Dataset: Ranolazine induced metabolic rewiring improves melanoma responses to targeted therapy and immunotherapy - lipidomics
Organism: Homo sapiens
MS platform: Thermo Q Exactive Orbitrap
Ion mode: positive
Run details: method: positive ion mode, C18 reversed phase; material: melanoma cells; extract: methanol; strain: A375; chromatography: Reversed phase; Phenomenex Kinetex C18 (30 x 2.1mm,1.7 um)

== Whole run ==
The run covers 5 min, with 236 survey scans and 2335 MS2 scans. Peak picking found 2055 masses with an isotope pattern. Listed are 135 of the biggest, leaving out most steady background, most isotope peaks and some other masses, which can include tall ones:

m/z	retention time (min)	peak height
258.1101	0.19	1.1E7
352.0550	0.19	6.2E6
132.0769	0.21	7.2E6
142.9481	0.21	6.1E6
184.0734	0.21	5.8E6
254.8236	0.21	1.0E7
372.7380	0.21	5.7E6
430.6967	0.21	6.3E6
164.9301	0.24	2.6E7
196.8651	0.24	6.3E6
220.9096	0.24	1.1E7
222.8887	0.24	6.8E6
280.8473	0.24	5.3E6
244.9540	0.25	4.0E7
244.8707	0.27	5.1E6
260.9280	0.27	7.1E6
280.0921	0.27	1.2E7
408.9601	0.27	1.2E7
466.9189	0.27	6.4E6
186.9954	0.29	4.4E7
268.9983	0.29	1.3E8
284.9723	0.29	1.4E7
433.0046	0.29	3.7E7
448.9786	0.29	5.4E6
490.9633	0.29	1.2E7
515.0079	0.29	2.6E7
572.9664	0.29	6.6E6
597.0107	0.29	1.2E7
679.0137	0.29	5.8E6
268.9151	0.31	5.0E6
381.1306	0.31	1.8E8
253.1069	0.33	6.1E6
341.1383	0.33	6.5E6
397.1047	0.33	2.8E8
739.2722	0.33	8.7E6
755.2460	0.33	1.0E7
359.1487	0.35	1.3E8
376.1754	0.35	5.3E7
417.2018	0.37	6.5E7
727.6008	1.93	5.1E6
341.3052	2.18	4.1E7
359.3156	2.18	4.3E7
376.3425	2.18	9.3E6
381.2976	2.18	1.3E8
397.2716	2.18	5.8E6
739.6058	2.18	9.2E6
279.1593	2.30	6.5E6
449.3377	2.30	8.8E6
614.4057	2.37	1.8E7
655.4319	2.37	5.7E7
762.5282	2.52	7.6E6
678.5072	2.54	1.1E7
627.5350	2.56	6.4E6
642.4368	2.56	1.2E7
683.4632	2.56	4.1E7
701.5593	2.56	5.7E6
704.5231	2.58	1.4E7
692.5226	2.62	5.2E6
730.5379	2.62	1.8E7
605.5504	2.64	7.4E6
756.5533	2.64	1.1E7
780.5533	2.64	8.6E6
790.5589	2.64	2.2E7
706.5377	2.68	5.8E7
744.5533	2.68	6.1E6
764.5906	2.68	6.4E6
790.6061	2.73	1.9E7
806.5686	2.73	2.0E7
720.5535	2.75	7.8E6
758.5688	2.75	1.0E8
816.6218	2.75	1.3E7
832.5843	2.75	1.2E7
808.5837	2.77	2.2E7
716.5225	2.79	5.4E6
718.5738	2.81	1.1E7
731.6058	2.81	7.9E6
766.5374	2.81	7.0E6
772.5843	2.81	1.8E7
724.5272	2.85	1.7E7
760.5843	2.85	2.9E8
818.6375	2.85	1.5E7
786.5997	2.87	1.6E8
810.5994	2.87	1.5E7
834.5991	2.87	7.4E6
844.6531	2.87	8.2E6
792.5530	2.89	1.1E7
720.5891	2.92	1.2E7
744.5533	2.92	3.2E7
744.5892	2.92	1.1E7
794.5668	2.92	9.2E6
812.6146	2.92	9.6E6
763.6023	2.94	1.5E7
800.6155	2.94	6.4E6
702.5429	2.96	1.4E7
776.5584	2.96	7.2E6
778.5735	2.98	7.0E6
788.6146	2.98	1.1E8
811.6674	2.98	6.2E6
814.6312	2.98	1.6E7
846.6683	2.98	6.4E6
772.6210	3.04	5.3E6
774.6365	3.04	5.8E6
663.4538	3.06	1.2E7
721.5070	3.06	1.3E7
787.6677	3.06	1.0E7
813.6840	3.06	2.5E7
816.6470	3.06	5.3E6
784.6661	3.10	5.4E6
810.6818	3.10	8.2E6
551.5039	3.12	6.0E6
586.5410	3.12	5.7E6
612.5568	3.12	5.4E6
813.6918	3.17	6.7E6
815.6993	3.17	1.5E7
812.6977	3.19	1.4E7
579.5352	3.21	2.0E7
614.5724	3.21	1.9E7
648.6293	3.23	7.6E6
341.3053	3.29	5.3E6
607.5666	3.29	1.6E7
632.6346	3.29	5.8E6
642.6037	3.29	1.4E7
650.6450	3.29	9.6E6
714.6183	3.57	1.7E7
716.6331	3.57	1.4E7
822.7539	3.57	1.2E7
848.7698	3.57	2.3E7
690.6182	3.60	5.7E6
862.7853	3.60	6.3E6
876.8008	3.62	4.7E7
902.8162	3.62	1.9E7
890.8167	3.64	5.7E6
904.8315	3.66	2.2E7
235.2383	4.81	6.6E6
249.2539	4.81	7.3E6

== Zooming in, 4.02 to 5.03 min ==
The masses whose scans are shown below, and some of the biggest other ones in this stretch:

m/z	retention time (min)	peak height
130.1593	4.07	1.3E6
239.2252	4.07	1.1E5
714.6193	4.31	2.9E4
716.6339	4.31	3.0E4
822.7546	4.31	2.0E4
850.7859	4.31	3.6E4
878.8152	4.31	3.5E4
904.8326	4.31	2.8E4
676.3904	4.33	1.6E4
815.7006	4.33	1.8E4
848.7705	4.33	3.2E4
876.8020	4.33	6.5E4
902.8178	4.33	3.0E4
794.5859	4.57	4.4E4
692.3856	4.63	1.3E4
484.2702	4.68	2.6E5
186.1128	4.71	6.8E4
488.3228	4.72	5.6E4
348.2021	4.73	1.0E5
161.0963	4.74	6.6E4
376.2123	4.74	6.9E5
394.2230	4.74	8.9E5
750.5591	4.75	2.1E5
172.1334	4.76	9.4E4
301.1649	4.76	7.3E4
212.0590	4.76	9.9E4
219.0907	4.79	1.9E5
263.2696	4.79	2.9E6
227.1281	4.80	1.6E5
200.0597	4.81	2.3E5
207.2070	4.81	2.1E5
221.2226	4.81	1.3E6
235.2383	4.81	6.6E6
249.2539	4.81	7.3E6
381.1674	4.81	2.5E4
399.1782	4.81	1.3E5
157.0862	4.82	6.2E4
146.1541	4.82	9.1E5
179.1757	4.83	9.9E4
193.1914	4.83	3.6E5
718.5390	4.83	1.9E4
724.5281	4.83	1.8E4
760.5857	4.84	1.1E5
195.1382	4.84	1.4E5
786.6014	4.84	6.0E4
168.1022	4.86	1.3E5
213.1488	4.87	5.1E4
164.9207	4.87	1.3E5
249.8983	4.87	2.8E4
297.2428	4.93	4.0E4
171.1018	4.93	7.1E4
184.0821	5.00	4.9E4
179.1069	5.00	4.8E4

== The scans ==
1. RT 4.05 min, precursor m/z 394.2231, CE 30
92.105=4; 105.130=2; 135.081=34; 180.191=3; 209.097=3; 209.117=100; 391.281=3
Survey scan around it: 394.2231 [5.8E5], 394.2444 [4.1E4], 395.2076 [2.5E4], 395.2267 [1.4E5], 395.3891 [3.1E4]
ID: Best ion formula, uncertain: C21H32NO6+. This scan alone may not settle the call.

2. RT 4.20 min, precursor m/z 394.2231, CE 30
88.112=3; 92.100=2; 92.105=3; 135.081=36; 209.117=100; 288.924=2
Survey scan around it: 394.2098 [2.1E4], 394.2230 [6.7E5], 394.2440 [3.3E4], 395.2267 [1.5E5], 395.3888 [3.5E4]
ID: [M+NH4]+ of C21H28O6; best candidate, uncertain: Bisphenol A bis(2,3-dihydroxypropyl) ether, CC(C)(c1ccc(OCC(O)CO)cc1)c1ccc(OCC(O)CO)cc1.

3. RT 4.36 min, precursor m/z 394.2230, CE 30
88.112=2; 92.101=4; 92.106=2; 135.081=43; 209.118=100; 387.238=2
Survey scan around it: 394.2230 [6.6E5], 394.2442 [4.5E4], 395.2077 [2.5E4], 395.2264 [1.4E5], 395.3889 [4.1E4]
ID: [M+NH4]+ of C21H28O6; best candidate, uncertain: Bisphenol A bis(2,3-dihydroxypropyl) ether, CC(C)(c1ccc(OCC(O)CO)cc1)c1ccc(OCC(O)CO)cc1. Estimated probability 0.54. Class: Benzene and substituted derivatives.
Peak formulas, by exact mass:
  209.118 C12H17O3+
  135.081 C9H11O+
Possible structures for C21H28O6 [M+NH4]+ (probability):
  Bisphenol A bis(2,3-dihydroxypropyl) ether, CC(C)(c1ccc(OCC(O)CO)cc1)c1ccc(OCC(O)CO)cc1, p=54%
  none of these, p=46%

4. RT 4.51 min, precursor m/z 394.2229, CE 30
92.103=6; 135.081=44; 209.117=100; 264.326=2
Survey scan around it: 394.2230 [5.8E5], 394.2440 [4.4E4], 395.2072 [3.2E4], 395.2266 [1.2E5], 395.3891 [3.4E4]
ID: [M+NH4]+ of C21H28O6; best candidate, uncertain: Bisphenol A bis(2,3-dihydroxypropyl) ether, CC(C)(c1ccc(OCC(O)CO)cc1)c1ccc(OCC(O)CO)cc1.

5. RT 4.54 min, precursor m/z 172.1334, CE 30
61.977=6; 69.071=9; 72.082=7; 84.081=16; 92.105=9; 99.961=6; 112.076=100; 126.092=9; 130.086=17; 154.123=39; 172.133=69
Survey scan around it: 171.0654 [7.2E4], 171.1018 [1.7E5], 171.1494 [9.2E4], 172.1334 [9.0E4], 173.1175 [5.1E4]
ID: Likely formula C9H17NO2 ([M+H]+, ion C9H18NO2+). Estimated probability 0.93.
Peak formulas, by exact mass:
  172.133 C9H18NO2+ (precursor)
  154.123 C9H16NO+ (H2O lost)
  130.086 C6H12NO2+ (C3H6 lost)
  126.092 C7H12NO+ (C2H6O lost)
  112.076 C6H10NO+ (C3H8O lost)
  84.081 C5H10N+ (C4H8O2 lost)
  72.082 C4H10N+
  69.071 C5H9+

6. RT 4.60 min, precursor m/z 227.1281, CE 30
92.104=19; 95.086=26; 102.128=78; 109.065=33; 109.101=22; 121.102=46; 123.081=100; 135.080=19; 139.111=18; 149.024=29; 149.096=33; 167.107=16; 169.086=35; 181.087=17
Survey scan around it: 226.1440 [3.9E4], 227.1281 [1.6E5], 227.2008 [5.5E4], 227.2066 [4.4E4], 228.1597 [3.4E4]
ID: Likely formula C12H18O4 ([M+H]+, ion C12H19O4+). Estimated probability 0.94.
Peak formulas, by exact mass:
  181.087 C10H13O3+ (C2H6O lost)
  169.086 C9H13O3+ (C3H6O lost)
  149.096 C10H13O+ (C2H6O3 lost)
  135.080 C9H11O+ (C3H8O3 lost)
  123.081 C8H11O+
  121.102 C9H13+
  109.101 C8H13+
  109.065 C7H9O+
  95.086 C7H11+

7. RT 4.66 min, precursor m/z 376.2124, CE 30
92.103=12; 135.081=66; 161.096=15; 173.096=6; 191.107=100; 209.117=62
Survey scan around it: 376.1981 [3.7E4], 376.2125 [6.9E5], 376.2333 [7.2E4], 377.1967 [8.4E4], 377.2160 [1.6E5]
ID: Neutral formula C21H26O5 ([M+NH4]+); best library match Bisphenol A (2,3-dihydroxypropyl) glycidyl ether, SMILES C(Oc1ccc(C(C)(C)c2ccc(OCC3CO3)cc2)cc1)C(O)CO.
Peak formulas, by exact mass:
  191.107 C12H15O2+ (piece *C(C)(C)c1ccc(OCC2CO2)cc1)
  173.096 C12H13O+
  135.081 C9H11O+

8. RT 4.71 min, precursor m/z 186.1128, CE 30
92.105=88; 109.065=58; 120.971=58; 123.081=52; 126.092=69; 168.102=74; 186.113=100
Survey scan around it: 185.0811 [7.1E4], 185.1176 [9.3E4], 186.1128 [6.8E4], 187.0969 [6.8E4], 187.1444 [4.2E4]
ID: Likely formula C9H15NO3 ([M+H]+, ion C9H16NO3+). Estimated probability 0.74.
Peak formulas, by exact mass:
  186.113 C9H16NO3+ (precursor)
  168.102 C9H14NO2+ (H2O lost)
  126.092 C7H12NO+ (C2H4O2 lost)
  123.081 C8H11O+ (CH5NO2 lost)
  109.065 C7H9O+ (C2H7NO2 lost)
Possible structures for C9H15NO3 [M+H]+ (probability):
  Ecgonine, CN1C2CCC1C(C(=O)O)C(O)C2, p=38%
  none of these, p=62%

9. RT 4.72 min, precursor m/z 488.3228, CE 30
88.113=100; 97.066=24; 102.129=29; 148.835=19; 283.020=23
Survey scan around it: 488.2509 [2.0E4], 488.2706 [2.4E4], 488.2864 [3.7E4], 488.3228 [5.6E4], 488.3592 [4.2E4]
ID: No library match. Candidate ion formulas, none certain: C25H46NO8+, score 0.57. By mass alone: 102.129 C6H16N+, 97.066 C6H9O+, 88.113 C5H14N+. The spectrum may be mixed.

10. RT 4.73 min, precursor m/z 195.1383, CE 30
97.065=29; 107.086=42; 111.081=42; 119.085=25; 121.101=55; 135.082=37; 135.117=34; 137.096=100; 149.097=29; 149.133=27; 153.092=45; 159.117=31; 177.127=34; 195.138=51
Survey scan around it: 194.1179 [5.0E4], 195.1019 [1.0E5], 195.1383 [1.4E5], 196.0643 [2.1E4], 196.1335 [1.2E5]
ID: Ion formula C12H19O2+; adduct and structure open. Estimated probability 1.00.
Peak formulas, by exact mass:
  195.138 C12H19O2+ (precursor)
  159.117 C12H15+ (2 H2O lost)
  153.092 C9H13O2+ (C3H6 lost)
  149.133 C11H17+ (CH2O2 lost)
  149.097 C10H13O+ (C2H6O lost)
  137.096 C9H13O+ (C3H6O lost)
  135.117 C10H15+ (C2H4O2 lost)
  135.082 C9H11O+ (C3H8O lost)
  121.101 C9H13+ (C3H6O2 lost)
  119.085 C9H11+ (C3H8O2 lost)
  111.081 C7H11O+ (C5H8O lost)
  107.086 C8H11+ (C4H8O2 lost)
  97.065 C6H9O+ (C6H10O lost)

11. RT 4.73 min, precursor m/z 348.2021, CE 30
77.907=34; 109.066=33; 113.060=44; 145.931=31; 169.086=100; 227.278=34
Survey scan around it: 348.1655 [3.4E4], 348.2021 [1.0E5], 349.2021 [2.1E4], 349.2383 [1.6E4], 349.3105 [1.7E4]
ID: Best ion formula, uncertain: C16H30NO7+. This spectrum alone may not be enough to confirm it. Estimated probability 0.74.
Peak formulas, by exact mass:
  169.086 C9H13O3+
  113.060 C6H9O2+
  109.066 C7H9O+

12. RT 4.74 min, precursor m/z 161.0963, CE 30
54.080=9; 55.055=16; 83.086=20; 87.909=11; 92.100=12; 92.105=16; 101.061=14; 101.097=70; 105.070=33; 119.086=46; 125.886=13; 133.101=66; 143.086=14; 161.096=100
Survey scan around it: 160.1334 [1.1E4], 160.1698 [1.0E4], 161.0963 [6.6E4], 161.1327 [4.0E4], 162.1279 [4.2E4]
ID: Ion formula C11H13O+; adduct and structure open. Estimated probability 1.00.
Peak formulas, by exact mass:
  161.096 C11H13O+ (precursor)
  143.086 C11H11+ (H2O lost)
  133.101 C10H13+ (CO lost)
  119.086 C9H11+ (C2H2O lost)
  105.070 C8H9+ (C3H4O lost)
  55.055 C4H7+

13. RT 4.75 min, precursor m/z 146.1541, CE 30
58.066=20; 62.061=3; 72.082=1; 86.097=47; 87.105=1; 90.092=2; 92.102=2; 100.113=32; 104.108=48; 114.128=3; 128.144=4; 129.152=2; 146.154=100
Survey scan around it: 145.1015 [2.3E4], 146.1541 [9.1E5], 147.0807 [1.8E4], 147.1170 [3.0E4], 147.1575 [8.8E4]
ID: Likely formula C8H19NO ([M+H]+, ion C8H20NO+). Estimated probability 0.90.
Peak formulas, by exact mass:
  146.154 C8H20NO+ (precursor)
  128.144 C8H18N+ (H2O lost)
  114.128 C7H16N+ (CH4O lost)
  104.108 C5H14NO+ (C3H6 lost)
  100.113 C6H14N+ (C2H6O lost)
  90.092 C4H12NO+ (C4H8 lost)
  86.097 C5H12N+ (C3H8O lost)
  62.061 C2H8NO+ (C6H12 lost)
  58.066 C3H8N+ (C5H12O lost)
Possible structures for C8H19NO [M+H]+ (probability):
  N-ethyl-N-propylpropan-1-amine oxide, CCC[N+]([O-])(CC)CCC, p=31%
  CCCC[N+](C)([O-])CCC (in silico), p=6%
  none of these, p=63%

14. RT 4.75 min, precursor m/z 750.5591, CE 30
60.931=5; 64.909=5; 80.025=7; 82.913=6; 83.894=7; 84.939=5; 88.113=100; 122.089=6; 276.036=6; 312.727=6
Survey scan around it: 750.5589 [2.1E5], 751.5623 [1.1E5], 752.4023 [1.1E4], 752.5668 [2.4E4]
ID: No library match. No formula scored well. By mass alone: 88.113 C5H14N+, 80.025 C3H2N3+.

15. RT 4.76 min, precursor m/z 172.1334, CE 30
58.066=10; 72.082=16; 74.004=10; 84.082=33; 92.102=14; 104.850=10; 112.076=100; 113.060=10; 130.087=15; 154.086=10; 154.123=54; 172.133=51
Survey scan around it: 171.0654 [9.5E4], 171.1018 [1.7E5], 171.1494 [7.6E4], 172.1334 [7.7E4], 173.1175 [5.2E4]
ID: Likely formula C9H17NO2 ([M+H]+, ion C9H18NO2+). Estimated probability 0.92.
Peak formulas, by exact mass:
  172.133 C9H18NO2+ (precursor)
  154.123 C9H16NO+ (H2O lost)
  130.087 C6H12NO2+ (C3H6 lost)
  113.060 C6H9O2+ (C3H9N lost)
  112.076 C6H10NO+ (C3H8O lost)
  84.082 C5H10N+ (C4H8O2 lost)
  72.082 C4H10N+
  58.066 C3H8N+

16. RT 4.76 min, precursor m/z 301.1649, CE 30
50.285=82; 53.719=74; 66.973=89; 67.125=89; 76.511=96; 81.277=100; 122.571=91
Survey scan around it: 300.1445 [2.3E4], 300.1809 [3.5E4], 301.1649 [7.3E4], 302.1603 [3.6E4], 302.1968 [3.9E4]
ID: Best ion formula, uncertain: C15H25O6+. Another ion of the same compound would help confirm this. Some main peaks are unassigned, so the spectrum may be mixed.

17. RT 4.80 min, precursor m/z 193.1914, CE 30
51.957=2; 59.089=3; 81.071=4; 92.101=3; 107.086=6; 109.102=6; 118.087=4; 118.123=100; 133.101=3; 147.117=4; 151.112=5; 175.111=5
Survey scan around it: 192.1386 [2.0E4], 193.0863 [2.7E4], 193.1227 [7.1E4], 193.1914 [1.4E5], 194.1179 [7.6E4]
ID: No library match. No formula scored well. By mass alone: 118.123 C6H16NO+. The spectrum may be mixed.

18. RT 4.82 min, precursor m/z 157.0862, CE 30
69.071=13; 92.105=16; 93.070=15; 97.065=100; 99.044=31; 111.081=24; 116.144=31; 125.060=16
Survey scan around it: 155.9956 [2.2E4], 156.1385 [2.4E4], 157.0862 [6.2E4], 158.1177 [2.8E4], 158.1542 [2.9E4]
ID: Likely formula C8H12O3 ([M+H]+, ion C8H13O3+). Estimated probability 0.83.
Peak formulas, by exact mass:
  125.060 C7H9O2+ (CH4O lost)
  111.081 C7H11O+ (CH2O2 lost)
  99.044 C5H7O2+ (C3H6O lost)
  97.065 C6H9O+ (C2H4O2 lost)
  93.070 C7H9+ (CH2O2 + H2O lost)
  69.071 C5H9+ (C3H4O3 lost)

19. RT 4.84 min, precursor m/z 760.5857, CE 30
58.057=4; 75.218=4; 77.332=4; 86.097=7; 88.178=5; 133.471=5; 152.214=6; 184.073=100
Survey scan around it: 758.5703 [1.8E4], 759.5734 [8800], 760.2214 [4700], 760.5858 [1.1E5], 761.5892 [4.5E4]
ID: Likely formula C42H82NO8P ([M+H]+, ion C42H83NO8P+). Estimated probability 0.92.
Peak formulas, by exact mass:
  184.073 C5H15NO4P+
  86.097 C5H12N+

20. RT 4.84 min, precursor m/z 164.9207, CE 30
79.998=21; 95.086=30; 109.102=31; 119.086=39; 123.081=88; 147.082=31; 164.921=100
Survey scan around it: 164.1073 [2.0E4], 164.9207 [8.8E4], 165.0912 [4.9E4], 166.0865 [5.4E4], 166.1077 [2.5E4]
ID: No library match. No formula scored well. The spectrum may be mixed.

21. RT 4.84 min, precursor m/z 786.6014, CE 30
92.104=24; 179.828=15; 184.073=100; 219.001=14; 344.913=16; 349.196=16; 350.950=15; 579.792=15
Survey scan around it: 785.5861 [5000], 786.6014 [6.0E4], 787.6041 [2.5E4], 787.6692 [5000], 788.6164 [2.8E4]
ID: PC 36:2, C44H84NO8P, [M+H]+; phosphatidylcholine by its class-specific fragments.
Peak formulas, by exact mass:
  184.073 C5H15NO4P+

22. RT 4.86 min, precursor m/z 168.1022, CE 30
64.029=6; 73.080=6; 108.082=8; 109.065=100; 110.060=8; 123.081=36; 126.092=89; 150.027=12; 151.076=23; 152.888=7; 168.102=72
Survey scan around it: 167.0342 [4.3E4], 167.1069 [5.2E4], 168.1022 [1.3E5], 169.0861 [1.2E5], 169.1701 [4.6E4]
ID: Likely formula C9H13NO2 ([M+H]+, ion C9H14NO2+). Estimated probability 0.75.
Peak formulas, by exact mass:
  168.102 C9H14NO2+ (precursor)
  151.076 C9H11O2+ (NH3 lost)
  126.092 C7H12NO+ (C2H2O lost)
  123.081 C8H11O+ (CH3NO lost)
  110.060 C6H8NO+ (C3H6O lost)
  109.065 C7H9O+ (C2H5NO lost)
  108.082 C7H10N+ (C2H4O2 lost)
Possible structures (probability):
  Azaspirodecanedione, O=C1CC2(CCCC2)CC(=O)N1 as [M+H]+, p=30%
  p-Tolyl acetate, CC(=O)Oc1ccc(C)cc1 as [M+NH4]+, p=12%
  o-Tolyl acetate, CC(=O)Oc1ccccc1C as [M+NH4]+, p=4%
  none of these, p=54%

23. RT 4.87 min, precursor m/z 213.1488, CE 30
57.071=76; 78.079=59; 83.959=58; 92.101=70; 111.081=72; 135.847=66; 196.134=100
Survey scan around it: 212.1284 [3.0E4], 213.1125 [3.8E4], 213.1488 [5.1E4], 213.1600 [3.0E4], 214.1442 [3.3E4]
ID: Best ion formula, uncertain: C12H21O3+. This scan alone may not settle the call. Some main peaks are unassigned, so the spectrum may be mixed. The spectrum may be mixed.

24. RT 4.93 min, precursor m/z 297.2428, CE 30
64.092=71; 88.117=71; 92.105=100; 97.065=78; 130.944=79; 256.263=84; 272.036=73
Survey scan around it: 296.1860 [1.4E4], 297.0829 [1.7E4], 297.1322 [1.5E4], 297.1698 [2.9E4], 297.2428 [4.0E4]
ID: Best ion formula, uncertain: C18H33O3+. Some main peaks are unassigned, so the spectrum may be mixed. The spectrum may be mixed.

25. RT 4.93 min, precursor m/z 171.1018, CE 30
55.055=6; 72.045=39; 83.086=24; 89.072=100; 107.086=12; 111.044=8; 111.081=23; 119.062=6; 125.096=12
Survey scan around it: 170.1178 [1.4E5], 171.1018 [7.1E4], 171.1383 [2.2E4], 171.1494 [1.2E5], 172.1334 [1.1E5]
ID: Ion formula C9H15O3+; adduct and structure open. Another ion of the same compound would help confirm this. The spectrum may be mixed.

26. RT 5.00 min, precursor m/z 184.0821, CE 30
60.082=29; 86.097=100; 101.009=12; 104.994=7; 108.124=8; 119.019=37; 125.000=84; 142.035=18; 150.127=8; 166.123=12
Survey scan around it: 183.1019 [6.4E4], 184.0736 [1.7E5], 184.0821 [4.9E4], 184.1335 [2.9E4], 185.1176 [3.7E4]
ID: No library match. No formula scored well. The spectrum may be mixed.

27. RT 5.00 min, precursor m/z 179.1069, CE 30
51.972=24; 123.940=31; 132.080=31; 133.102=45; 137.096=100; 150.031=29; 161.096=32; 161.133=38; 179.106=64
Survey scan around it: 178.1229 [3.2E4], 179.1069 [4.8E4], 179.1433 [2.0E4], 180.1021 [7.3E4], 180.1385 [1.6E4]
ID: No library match. No formula scored well. Neutral losses: C2H2O to 137.096, CH2O2 to 133.102. By mass alone: 133.102 C10H13+. The spectrum may be mixed.

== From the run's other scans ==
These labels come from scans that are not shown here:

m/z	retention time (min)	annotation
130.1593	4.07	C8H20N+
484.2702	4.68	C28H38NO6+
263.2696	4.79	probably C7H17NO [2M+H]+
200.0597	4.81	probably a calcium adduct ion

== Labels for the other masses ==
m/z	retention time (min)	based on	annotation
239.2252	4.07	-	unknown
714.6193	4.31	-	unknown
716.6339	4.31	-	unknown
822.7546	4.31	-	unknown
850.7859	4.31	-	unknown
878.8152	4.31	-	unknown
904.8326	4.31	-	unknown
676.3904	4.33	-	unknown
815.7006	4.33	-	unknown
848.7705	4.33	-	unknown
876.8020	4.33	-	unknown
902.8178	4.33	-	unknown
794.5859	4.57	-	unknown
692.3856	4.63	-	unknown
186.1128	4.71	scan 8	probably C9H15NO3 [M+H]+
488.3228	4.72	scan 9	unknown
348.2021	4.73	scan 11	tentatively C16H30NO7+
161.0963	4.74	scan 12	C11H13O+
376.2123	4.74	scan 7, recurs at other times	putatively Bisphenol A (2,3-dihydroxypropyl) glycidyl ether, C21H26O5 [M+NH4]+, usually a lab contaminant (perhaps background, or a peak's tail)
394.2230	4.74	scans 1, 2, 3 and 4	tentatively Bisphenol A bis(2,3-dihydroxypropyl) ether, C21H28O6 [M+NH4]+, usually a lab contaminant
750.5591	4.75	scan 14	unknown
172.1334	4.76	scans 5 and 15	probably C9H17NO2 [M+H]+
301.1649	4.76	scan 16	tentatively C15H25O6+ (the spectrum may be mixed)
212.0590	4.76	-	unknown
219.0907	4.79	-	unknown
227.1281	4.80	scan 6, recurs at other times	probably C12H18O4 [M+H]+ (perhaps background, or a peak's tail)
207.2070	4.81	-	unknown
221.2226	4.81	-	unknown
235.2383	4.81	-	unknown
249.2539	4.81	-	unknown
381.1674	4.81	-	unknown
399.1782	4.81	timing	probably [M+Na]+ of the molecule that gives 394.2230 (tentatively Bisphenol A bis(2,3-dihydroxypropyl) ether), usually a lab contaminant
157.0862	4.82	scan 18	probably C8H12O3 [M+H]+
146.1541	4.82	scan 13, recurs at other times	probably C8H19NO [M+H]+ (perhaps background, or a peak's tail)
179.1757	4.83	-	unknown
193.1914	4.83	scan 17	unknown
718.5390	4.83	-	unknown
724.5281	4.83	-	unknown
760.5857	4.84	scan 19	probably C42H82NO8P [M+H]+
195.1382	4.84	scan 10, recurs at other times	C12H19O2+ (perhaps background, or a peak's tail)
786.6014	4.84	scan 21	PC 36:2, C44H84NO8P [M+H]+
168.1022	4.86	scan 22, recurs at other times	probably C9H13NO2 [M+H]+ (perhaps background, or a peak's tail)
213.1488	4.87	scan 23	tentatively C12H21O3+ (the spectrum may be mixed)
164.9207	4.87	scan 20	unknown
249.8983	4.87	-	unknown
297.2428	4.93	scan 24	tentatively C18H33O3+ (the spectrum may be mixed)
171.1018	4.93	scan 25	probably C9H15O3+ (the spectrum may be mixed)
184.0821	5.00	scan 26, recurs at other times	unknown (perhaps background, or a peak's tail)
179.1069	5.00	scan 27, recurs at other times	unknown (perhaps background, or a peak's tail)

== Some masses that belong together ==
- At 4.74 min, 2 masses probably come from one molecule, tentatively Bisphenol A bis(2,3-dihydroxypropyl) ether (C21H28O6), usually a lab contaminant: 394.2230 [M+NH4]+ and 399.1782 [M+Na]+.